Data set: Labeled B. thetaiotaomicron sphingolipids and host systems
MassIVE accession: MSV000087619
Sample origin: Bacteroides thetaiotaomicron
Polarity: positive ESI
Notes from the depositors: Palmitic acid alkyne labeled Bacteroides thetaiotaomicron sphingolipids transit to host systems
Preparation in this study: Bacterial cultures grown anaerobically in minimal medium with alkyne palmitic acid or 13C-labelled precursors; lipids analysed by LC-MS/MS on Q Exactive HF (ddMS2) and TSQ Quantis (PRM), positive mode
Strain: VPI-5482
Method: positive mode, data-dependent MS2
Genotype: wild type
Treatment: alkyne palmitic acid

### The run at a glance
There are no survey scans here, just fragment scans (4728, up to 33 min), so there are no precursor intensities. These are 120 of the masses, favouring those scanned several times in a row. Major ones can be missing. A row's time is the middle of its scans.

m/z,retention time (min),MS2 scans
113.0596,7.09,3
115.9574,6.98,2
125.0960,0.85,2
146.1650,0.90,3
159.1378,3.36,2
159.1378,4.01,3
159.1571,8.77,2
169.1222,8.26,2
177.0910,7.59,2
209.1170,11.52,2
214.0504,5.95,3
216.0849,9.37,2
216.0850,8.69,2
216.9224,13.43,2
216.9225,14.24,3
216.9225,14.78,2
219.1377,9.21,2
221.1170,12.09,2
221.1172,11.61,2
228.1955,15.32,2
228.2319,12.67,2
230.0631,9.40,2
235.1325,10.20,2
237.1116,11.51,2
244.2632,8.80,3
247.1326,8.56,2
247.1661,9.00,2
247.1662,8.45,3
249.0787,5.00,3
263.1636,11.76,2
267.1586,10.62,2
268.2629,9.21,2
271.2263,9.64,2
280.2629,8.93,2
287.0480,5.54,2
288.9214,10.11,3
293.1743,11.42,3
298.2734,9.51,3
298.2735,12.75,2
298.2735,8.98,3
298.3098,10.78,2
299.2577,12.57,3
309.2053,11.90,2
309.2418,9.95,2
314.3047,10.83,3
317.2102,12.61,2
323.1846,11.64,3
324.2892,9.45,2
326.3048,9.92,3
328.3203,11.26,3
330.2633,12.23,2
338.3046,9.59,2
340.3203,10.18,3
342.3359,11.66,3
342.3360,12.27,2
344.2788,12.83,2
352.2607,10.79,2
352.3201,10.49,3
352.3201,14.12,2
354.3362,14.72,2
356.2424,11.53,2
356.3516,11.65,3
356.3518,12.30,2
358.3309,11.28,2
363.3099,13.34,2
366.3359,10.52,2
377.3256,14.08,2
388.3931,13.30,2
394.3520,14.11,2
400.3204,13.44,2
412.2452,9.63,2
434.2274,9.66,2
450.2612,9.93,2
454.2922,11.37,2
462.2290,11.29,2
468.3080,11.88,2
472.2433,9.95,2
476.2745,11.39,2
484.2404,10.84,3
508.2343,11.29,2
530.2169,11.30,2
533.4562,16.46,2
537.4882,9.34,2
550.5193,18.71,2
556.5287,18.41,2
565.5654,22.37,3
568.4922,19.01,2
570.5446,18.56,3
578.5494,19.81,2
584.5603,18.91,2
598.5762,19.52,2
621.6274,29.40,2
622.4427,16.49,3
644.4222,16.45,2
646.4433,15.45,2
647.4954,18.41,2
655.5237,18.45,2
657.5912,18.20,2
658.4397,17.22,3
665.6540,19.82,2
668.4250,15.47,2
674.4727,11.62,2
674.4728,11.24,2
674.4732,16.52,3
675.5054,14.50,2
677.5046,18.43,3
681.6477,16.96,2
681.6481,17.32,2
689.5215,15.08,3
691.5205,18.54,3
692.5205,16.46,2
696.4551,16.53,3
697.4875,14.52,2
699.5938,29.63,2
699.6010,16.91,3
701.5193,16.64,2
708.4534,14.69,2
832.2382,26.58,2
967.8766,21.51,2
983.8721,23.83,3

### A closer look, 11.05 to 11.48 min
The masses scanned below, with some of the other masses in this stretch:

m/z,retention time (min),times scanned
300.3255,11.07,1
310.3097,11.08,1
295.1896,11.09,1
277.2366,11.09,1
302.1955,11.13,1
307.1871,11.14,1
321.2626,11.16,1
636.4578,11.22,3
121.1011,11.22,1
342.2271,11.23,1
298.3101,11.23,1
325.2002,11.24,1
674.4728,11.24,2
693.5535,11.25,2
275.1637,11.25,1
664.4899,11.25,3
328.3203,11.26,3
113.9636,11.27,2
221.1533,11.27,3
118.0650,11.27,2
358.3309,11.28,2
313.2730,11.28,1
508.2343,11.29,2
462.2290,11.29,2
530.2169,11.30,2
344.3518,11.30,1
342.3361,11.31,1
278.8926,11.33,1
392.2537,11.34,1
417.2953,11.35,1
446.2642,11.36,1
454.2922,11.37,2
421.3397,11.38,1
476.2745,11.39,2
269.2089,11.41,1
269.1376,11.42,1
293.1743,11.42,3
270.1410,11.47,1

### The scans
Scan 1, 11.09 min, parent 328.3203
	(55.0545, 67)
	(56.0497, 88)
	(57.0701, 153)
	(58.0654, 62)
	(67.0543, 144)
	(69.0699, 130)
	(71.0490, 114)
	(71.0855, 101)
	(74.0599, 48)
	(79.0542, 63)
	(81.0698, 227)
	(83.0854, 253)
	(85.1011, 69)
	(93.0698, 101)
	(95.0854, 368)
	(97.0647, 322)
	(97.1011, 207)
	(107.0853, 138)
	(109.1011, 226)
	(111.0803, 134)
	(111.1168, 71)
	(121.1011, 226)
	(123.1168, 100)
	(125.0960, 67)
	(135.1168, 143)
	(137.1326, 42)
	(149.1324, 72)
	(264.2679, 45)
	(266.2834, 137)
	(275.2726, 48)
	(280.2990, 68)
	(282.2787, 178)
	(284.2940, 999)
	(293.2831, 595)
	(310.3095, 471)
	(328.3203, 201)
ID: C20H42NO2+; most likely C20H41NO2 as [M+H]+. No structure assigned. (p = 0.77).
Fragment ions: 55.0545 C4H7+; 56.0497 C3H6N+; 57.0701 C4H9+; 58.0654 C3H8N+; 67.0543 C5H7+; 69.0699 C5H9+; 71.0490 C4H7O+; 71.0855 C5H11+; 74.0599 C3H8NO+; 79.0542 C6H7+; 81.0698 C6H9+; 83.0854 C6H11+; 85.1011 C6H13+; 93.0698 C7H9+; 95.0854 C7H11+; 97.0647 C6H9O+; 97.1011 C7H13+; 107.0853 C8H11+; 109.1011 C8H13+; 111.0803 C7H11O+; 111.1168 C8H15+; 121.1011 C9H13+; 123.1168 C9H15+; 125.0960 C8H13O+; 135.1168 C10H15+; 137.1326 C10H17+; 149.1324 C11H17+; 264.2679 C18H34N+; 266.2834 C18H36N+ (loss of C2H6O2); 275.2726 C20H35+ (loss of 2 H2O + NH3); 280.2990 C19H38N+ (loss of CH4O2); 282.2787 C18H36NO+ (loss of C2H6O); 284.2940 C18H38NO+ (loss of C2H4O); 293.2831 C20H37O+ (loss of H2O + NH3); 310.3095 C20H40NO+ (loss of H2O); 328.3203 precursor

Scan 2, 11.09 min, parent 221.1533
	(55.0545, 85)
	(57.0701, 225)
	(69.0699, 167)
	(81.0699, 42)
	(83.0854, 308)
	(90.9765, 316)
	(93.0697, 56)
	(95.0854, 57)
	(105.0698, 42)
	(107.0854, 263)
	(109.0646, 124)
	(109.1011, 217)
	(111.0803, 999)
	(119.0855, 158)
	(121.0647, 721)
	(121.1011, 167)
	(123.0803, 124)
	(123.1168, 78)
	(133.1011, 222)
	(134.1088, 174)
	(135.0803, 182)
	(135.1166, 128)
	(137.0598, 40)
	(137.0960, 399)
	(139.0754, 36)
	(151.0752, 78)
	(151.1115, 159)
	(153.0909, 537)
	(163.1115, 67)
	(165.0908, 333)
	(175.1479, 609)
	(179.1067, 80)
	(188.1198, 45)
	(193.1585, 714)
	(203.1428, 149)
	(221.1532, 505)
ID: Composition C14H21O2+; not identified further. (p = 1.00).
Fragment ions: 55.0545 C4H7+ (loss of C10H14O2); 57.0701 C4H9+ (loss of C10H12O2); 69.0699 C5H9+ (loss of C9H12O2); 81.0699 C6H9+ (loss of C8H12O2); 83.0854 C6H11+ (loss of C8H10O2); 93.0697 C7H9+ (loss of C7H12O2); 95.0854 C7H11+ (loss of C7H10O2); 105.0698 C8H9+ (loss of C6H12O2); 107.0854 C8H11+ (loss of C6H10O2); 109.0646 C7H9O+ (loss of C7H12O); 109.1011 C8H13+ (loss of C6H8O2); 111.0803 C7H11O+ (loss of C7H10O); 119.0855 C9H11+ (loss of C5H10O2); 121.0647 C8H9O+ (loss of C6H12O); 121.1011 C9H13+ (loss of C5H8O2); 123.0803 C8H11O+ (loss of C6H10O); 123.1168 C9H15+ (loss of C5H6O2); 133.1011 C10H13+ (loss of C4H8O2); 134.1088 C10H14+•; 135.0803 C9H11O+ (loss of C5H10O); 135.1166 C10H15+ (loss of C4H6O2); 137.0960 C9H13O+ (loss of C5H8O); 151.0752 C9H11O2+ (loss of C5H10); 151.1115 C10H15O+ (loss of C4H6O); 153.0909 C9H13O2+ (loss of C5H8); 163.1115 C11H15O+ (loss of C3H6O); 165.0908 C10H13O2+ (loss of C4H8); 175.1479 C13H19+ (loss of CH2O2); 179.1067 C11H15O2+ (loss of C3H6); 193.1585 C13H21O+ (loss of CO); 203.1428 C14H19O+ (loss of H2O); 221.1532 precursor

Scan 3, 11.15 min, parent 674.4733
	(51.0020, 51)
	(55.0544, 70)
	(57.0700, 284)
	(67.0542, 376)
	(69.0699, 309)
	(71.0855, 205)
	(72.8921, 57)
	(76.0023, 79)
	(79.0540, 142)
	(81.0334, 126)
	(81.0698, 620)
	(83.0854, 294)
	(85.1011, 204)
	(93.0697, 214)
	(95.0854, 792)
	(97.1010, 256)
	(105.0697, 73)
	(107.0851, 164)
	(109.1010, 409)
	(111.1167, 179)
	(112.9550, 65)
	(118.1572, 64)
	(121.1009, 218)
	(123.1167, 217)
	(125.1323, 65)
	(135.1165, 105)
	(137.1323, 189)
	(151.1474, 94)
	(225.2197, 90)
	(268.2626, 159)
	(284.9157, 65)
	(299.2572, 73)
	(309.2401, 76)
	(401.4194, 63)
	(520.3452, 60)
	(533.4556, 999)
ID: Lipid: PE 31:2 (C36H68NO8P, [M+H]+).
Fragment ions: 55.0544 C4H7+; 57.0700 C4H9+; 67.0542 C5H7+; 69.0699 C5H9+; 71.0855 C5H11+; 76.0023 CH2NO3+; 79.0540 C6H7+; 81.0334 C5H5O+; 81.0698 C6H9+; 83.0854 C6H11+; 85.1011 C6H13+; 93.0697 C7H9+; 95.0854 C7H11+; 97.1010 C7H13+; 105.0697 C8H9+; 107.0851 C8H11+; 109.1010 C8H13+; 111.1167 C8H15+; 121.1009 C9H13+; 123.1167 C9H15+; 125.1323 C9H17+; 135.1165 C10H15+; 137.1323 C10H17+; 151.1474 C11H19+; 268.2626 C17H34NO+; 299.2572 C18H35O3+; 533.4556 C34H61O4+ (loss of C2H8NO4P)

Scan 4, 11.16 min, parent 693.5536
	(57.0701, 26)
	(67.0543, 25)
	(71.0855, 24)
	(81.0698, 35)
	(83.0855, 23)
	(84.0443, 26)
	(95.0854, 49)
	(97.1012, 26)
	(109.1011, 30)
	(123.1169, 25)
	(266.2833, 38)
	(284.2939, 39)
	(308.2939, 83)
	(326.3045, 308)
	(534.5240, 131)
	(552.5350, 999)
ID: C37H78N2O7P+; most likely C37H77N2O7P as [M+H]+. No structure assigned. (p = 0.97). Class: Organic phosphoric acids and derivatives.
Fragment ions: 95.0854 C7H11+; 308.2939 C20H38NO+; 326.3045 C20H40NO2+; 534.5240 C35H68NO2+; 552.5350 C35H70NO3+ (loss of C2H8NO4P)

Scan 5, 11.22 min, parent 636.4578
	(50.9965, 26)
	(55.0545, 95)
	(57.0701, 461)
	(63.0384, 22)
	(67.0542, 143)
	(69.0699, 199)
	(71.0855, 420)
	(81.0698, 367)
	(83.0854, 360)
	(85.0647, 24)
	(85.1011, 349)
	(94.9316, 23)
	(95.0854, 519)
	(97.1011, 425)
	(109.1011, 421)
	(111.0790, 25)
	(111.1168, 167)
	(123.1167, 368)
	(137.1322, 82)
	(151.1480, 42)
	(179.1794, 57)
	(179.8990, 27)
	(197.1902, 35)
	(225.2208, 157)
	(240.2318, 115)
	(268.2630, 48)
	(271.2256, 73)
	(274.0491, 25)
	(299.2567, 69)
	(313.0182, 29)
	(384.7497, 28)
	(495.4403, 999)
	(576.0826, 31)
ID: [M+H]+ of PE 28:0, C33H66NO8P (rule-based lipid annotation).
Fragment ions: 55.0545 C4H7+; 57.0701 C4H9+; 67.0542 C5H7+; 69.0699 C5H9+; 71.0855 C5H11+; 81.0698 C6H9+; 83.0854 C6H11+; 85.1011 C6H13+; 95.0854 C7H11+; 97.1011 C7H13+; 109.1011 C8H13+; 111.1168 C8H15+; 123.1167 C9H15+; 137.1322 C10H17+; 151.1480 C11H19+; 179.1794 C13H23+; 225.2208 C15H29O+; 240.2318 C15H30NO+; 268.2630 C17H34NO+; 271.2256 C16H31O3+; 495.4403 C31H59O4+ (loss of C2H8NO4P)

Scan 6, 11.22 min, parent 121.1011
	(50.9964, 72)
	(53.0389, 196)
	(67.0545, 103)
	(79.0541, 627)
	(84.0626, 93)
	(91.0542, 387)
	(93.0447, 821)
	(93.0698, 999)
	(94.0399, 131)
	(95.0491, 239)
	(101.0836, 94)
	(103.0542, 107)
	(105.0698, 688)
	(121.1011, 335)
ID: Composition C9H13+; not identified further. (p = 0.96).
Fragment ions: 53.0389 C4H5+ (loss of C5H8); 67.0545 C5H7+ (loss of C4H6); 79.0541 C6H7+ (loss of C3H6); 91.0542 C7H7+ (loss of C2H6); 93.0698 C7H9+ (loss of C2H4); 105.0698 C8H9+ (loss of CH4); 121.1011 precursor

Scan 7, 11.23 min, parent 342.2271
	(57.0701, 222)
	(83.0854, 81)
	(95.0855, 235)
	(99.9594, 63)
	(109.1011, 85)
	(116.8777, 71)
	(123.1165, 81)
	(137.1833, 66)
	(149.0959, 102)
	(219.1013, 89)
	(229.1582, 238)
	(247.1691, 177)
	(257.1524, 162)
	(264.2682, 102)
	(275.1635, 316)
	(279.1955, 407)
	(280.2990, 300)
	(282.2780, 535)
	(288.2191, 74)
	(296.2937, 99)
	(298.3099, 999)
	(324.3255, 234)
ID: Composition C18H32NO5+; not identified further. Another ion of the same compound would help confirm this. Much of the strong signal is not assigned to this ion.

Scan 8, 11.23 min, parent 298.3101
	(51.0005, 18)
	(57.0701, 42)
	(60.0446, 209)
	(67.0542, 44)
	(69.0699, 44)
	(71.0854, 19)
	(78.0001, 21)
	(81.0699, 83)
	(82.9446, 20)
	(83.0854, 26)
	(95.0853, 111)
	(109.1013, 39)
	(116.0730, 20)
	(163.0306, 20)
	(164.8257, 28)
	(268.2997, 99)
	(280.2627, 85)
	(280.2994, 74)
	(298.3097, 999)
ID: Composition C19H40NO+; not identified further. (p = 1.00).
Fragment ions: 57.0701 C4H9+; 60.0446 C2H6NO+; 67.0542 C5H7+; 69.0699 C5H9+; 71.0854 C5H11+; 81.0699 C6H9+; 83.0854 C6H11+; 95.0853 C7H11+; 109.1013 C8H13+; 268.2997 C18H38N+ (loss of CH2O); 280.2994 C19H38N+ (loss of H2O); 298.3097 precursor

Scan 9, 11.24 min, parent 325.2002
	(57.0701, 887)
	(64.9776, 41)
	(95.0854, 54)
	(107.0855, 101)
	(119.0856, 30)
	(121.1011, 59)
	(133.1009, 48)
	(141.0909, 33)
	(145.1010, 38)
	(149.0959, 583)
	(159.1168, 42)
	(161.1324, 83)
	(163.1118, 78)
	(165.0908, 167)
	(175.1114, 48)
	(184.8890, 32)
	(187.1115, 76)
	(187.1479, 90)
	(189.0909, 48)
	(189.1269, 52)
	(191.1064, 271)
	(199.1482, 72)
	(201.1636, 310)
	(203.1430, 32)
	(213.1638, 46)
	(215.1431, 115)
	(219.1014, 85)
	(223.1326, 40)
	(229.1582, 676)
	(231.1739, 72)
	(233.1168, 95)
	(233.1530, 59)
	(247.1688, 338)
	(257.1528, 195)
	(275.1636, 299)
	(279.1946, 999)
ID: C18H29O5+; most likely C18H28O5 as [M+H]+. No structure assigned. (p = 0.96).
Fragment ions: 57.0701 C4H9+; 95.0854 C7H11+; 107.0855 C8H11+; 121.1011 C9H13+; 133.1009 C10H13+ (loss of C8H16O5); 149.0959 C10H13O+ (loss of C8H16O4); 159.1168 C12H15+ (loss of C6H14O5); 161.1324 C12H17+ (loss of C6H12O5); 163.1118 C11H15O+ (loss of C7H14O4); 165.0908 C10H13O2+ (loss of C8H16O3); 175.1114 C12H15O+ (loss of C6H14O4); 187.1479 C14H19+ (loss of C4H10O5); 189.1269 C13H17O+ (loss of C5H12O4); 191.1064 C12H15O2+ (loss of C6H14O3); 199.1482 C15H19+; 201.1636 C15H21+ (loss of C3H8O5); 213.1638 C16H21+; 215.1431 C15H19O+; 229.1582 C16H21O+; 231.1739 C16H23O+ (loss of C2H6O4); 233.1530 C15H21O2+ (loss of C3H8O3); 247.1688 C16H23O2+ (loss of C2H6O3); 257.1528 C17H21O2+; 275.1636 C17H23O3+; 279.1946 C17H27O3+ (loss of CH2O2)

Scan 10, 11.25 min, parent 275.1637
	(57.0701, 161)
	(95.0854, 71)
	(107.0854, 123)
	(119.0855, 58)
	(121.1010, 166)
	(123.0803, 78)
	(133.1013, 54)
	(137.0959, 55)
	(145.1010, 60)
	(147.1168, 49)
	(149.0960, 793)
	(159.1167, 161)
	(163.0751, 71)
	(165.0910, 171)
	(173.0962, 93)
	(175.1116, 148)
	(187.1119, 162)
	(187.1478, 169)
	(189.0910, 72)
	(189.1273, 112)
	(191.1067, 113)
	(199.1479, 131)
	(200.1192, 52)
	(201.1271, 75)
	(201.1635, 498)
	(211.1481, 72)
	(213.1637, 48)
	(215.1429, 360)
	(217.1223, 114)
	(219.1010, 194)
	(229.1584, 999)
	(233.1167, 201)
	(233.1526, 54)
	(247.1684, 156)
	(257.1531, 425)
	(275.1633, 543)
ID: Level 3: related to the [M+H]+ ion of Terrecyclic Acid, C=C1C(=O)CC2C3CCC(C(=O)O)C12CC3(C)C, with +C2H2 (+26.0157 Da). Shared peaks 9, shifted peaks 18. So [M+H]+ of C17H22O3. The link is tentative.
Fragment ions: 95.0854 C7H11+ (loss of C10H12O3); 107.0854 C8H11+ (loss of C9H12O3); 119.0855 C9H11+ (loss of C8H12O3); 121.1010 C9H13+ (loss of C8H10O3); 123.0803 C8H11O+ (loss of C9H12O2); 133.1013 C10H13+ (loss of C7H10O3); 145.1010 C11H13+ (loss of C6H10O3); 147.1168 C11H15+ (loss of C6H8O3); 149.0960 C10H13O+ (loss of C7H10O2); 159.1167 C12H15+ (loss of C5H8O3); 165.0910 C10H13O2+ (loss of C7H10O); 173.0962 C12H13O+ (loss of C5H10O2); 175.1116 C12H15O+ (loss of C5H8O2); 187.1119 C13H15O+ (loss of C4H8O2); 187.1478 C14H19+ (loss of C3H4O3); 189.1273 C13H17O+ (loss of C4H6O2); 191.1067 C12H15O2+ (loss of C5H8O); 201.1271 C14H17O+ (loss of C3H6O2); 201.1635 C15H21+ (loss of C2H2O3); 211.1481 C16H19+ (loss of CH2O2 + H2O); 213.1637 C16H21+ (loss of CH2O3); 215.1429 C15H19O+ (loss of C2H4O2); 219.1010 C13H15O3+ (loss of C4H8); 229.1584 C16H21O+ (loss of CH2O2); 233.1526 C15H21O2+ (loss of C2H2O); 247.1684 C16H23O2+ (loss of CO); 257.1531 C17H21O2+ (loss of H2O); 275.1633 precursor

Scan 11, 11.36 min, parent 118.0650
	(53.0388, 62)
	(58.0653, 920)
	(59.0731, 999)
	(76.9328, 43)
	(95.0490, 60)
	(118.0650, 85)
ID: Composition C8H8N+; not identified further.

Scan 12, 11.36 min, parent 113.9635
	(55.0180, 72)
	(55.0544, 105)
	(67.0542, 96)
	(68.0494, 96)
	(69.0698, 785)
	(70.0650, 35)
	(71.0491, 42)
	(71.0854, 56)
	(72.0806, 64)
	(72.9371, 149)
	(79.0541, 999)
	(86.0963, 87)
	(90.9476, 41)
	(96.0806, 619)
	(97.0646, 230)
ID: No confident formula. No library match.

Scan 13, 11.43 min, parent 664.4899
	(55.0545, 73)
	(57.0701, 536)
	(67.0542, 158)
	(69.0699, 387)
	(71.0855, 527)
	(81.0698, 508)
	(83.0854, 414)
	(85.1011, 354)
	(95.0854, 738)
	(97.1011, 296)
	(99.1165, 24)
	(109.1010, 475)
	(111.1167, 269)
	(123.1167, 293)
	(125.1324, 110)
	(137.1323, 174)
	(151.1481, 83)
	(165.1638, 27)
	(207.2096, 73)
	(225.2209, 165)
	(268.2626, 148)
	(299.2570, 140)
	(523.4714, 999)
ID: PE 30:0, C35H70NO8P, [M+H]+; phosphatidylethanolamine by its class-specific fragments.
Fragment ions: 55.0545 C4H7+; 57.0701 C4H9+; 67.0542 C5H7+; 69.0699 C5H9+; 71.0855 C5H11+; 81.0698 C6H9+; 83.0854 C6H11+; 85.1011 C6H13+; 95.0854 C7H11+; 97.1011 C7H13+; 109.1010 C8H13+; 111.1167 C8H15+; 123.1167 C9H15+; 125.1324 C9H17+; 137.1323 C10H17+; 151.1481 C11H19+; 207.2096 C15H27+; 225.2209 C15H29O+; 268.2626 C17H34NO+; 299.2570 C18H35O3+; 523.4714 C33H63O4+ (loss of C2H8NO4P)

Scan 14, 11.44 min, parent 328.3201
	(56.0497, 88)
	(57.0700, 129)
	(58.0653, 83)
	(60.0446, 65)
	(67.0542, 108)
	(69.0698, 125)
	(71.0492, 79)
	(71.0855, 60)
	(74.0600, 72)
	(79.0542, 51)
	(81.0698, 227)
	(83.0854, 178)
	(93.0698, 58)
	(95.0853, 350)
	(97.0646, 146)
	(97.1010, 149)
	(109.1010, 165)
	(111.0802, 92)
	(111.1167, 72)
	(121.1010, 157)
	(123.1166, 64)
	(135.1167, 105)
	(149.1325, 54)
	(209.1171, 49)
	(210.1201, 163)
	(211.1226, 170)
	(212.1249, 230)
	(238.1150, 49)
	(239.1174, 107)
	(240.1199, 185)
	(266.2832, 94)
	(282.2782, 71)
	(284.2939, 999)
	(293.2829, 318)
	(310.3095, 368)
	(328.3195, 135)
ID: C20H42NO2+; most likely C20H41NO2 as [M+H]+. No structure assigned. (p = 0.76).
Fragment ions: 56.0497 C3H6N+; 57.0700 C4H9+; 58.0653 C3H8N+; 60.0446 C2H6NO+; 67.0542 C5H7+; 69.0698 C5H9+; 71.0492 C4H7O+; 71.0855 C5H11+; 74.0600 C3H8NO+; 79.0542 C6H7+; 81.0698 C6H9+; 83.0854 C6H11+; 93.0698 C7H9+; 95.0853 C7H11+; 97.0646 C6H9O+; 97.1010 C7H13+; 109.1010 C8H13+; 111.0802 C7H11O+; 111.1167 C8H15+; 121.1010 C9H13+; 123.1166 C9H15+; 135.1167 C10H15+; 149.1325 C11H17+; 266.2832 C18H36N+ (loss of C2H6O2); 282.2782 C18H36NO+ (loss of C2H6O); 284.2939 C18H38NO+ (loss of C2H4O); 293.2829 C20H37O+ (loss of H2O + NH3); 310.3095 C20H40NO+ (loss of H2O); 328.3195 precursor

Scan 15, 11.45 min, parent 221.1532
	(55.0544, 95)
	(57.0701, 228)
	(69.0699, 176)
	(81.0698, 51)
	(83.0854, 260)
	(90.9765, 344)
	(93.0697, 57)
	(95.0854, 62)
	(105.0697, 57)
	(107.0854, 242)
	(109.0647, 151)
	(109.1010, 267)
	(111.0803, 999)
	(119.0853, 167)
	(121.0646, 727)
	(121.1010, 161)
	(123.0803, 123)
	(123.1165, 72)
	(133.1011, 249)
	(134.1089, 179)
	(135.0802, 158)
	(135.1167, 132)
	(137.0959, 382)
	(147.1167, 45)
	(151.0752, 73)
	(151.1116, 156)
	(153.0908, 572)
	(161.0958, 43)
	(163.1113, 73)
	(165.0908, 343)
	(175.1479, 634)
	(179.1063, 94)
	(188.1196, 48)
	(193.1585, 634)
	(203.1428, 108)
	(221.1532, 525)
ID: Composition C14H21O2+; not identified further. (p = 1.00).
Fragment ions: 55.0544 C4H7+ (loss of C10H14O2); 57.0701 C4H9+ (loss of C10H12O2); 69.0699 C5H9+ (loss of C9H12O2); 81.0698 C6H9+ (loss of C8H12O2); 83.0854 C6H11+ (loss of C8H10O2); 93.0697 C7H9+ (loss of C7H12O2); 95.0854 C7H11+ (loss of C7H10O2); 105.0697 C8H9+ (loss of C6H12O2); 107.0854 C8H11+ (loss of C6H10O2); 109.0647 C7H9O+ (loss of C7H12O); 109.1010 C8H13+ (loss of C6H8O2); 111.0803 C7H11O+ (loss of C7H10O); 119.0853 C9H11+ (loss of C5H10O2); 121.0646 C8H9O+ (loss of C6H12O); 121.1010 C9H13+ (loss of C5H8O2); 123.0803 C8H11O+ (loss of C6H10O); 123.1165 C9H15+ (loss of C5H6O2); 133.1011 C10H13+ (loss of C4H8O2); 134.1089 C10H14+•; 135.0802 C9H11O+ (loss of C5H10O); 135.1167 C10H15+ (loss of C4H6O2); 137.0959 C9H13O+ (loss of C5H8O); 147.1167 C11H15+ (loss of C3H6O2); 151.0752 C9H11O2+ (loss of C5H10); 151.1116 C10H15O+ (loss of C4H6O); 153.0908 C9H13O2+ (loss of C5H8); 161.0958 C11H13O+ (loss of C3H8O); 163.1113 C11H15O+ (loss of C3H6O); 165.0908 C10H13O2+ (loss of C4H8); 175.1479 C13H19+ (loss of CH2O2); 179.1063 C11H15O2+ (loss of C3H6); 193.1585 C13H21O+ (loss of CO); 203.1428 C14H19O+ (loss of H2O); 221.1532 precursor

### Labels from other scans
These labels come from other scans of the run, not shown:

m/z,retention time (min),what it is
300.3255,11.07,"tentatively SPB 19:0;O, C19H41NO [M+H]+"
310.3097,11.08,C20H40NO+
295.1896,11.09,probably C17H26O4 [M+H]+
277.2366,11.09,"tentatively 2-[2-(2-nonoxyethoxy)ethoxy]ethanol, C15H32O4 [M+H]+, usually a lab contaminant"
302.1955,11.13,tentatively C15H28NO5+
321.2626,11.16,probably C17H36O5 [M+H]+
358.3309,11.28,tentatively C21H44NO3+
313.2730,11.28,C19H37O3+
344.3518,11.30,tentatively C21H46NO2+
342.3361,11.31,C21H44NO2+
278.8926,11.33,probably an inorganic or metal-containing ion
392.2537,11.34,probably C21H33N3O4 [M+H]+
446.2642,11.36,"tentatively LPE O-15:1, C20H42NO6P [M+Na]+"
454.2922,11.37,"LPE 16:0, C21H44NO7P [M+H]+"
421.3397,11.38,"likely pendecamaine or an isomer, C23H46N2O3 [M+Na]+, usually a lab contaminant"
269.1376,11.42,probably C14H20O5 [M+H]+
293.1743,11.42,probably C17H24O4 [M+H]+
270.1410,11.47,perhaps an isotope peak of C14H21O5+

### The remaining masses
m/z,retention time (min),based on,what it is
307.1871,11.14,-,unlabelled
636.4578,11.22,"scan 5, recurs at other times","PE 28:0, C33H66NO8P [M+H]+ (perhaps background, or a peak's tail)"
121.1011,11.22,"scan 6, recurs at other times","C9H13+ (perhaps background, or a peak's tail)"
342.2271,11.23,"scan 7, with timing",probably [M+NH4]+ of the molecule that gives 325.2002 (C18H28O5)
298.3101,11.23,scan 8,C19H40NO+
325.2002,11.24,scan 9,probably C18H28O5 [M+H]+
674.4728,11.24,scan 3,"PE 31:2, C36H68NO8P [M+H]+"
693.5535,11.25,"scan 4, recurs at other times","probably C37H77N2O7P [M+H]+ (perhaps background, or a peak's tail)"
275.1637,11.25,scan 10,probably C17H22O3 [M+H]+
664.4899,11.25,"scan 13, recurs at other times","PE 30:0, C35H70NO8P [M+H]+ (perhaps background, or a peak's tail)"
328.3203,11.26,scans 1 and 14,probably C20H41NO2 [M+H]+
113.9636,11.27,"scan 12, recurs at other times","unlabelled (perhaps background, or a peak's tail)"
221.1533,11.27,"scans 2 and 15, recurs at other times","C14H21O2+ (perhaps background, or a peak's tail)"
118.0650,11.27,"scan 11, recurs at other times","probably C8H8N+ (perhaps background, or a peak's tail)"
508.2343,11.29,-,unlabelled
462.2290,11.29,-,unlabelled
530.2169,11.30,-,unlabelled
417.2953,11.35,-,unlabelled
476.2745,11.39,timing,probably [M+Na]+ of the molecule that gives 454.2922 (LPE 16:0)
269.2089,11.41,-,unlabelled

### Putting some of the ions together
- At 11.24 min, 2 masses probably come from one molecule, C18H28O5: 325.2002 [M+H]+ and 342.2271 [M+NH4]+.
- At 11.37 min, 2 masses probably come from one molecule, LPE 16:0 (C21H44NO7P): 454.2922 [M+H]+ and 476.2745 [M+Na]+.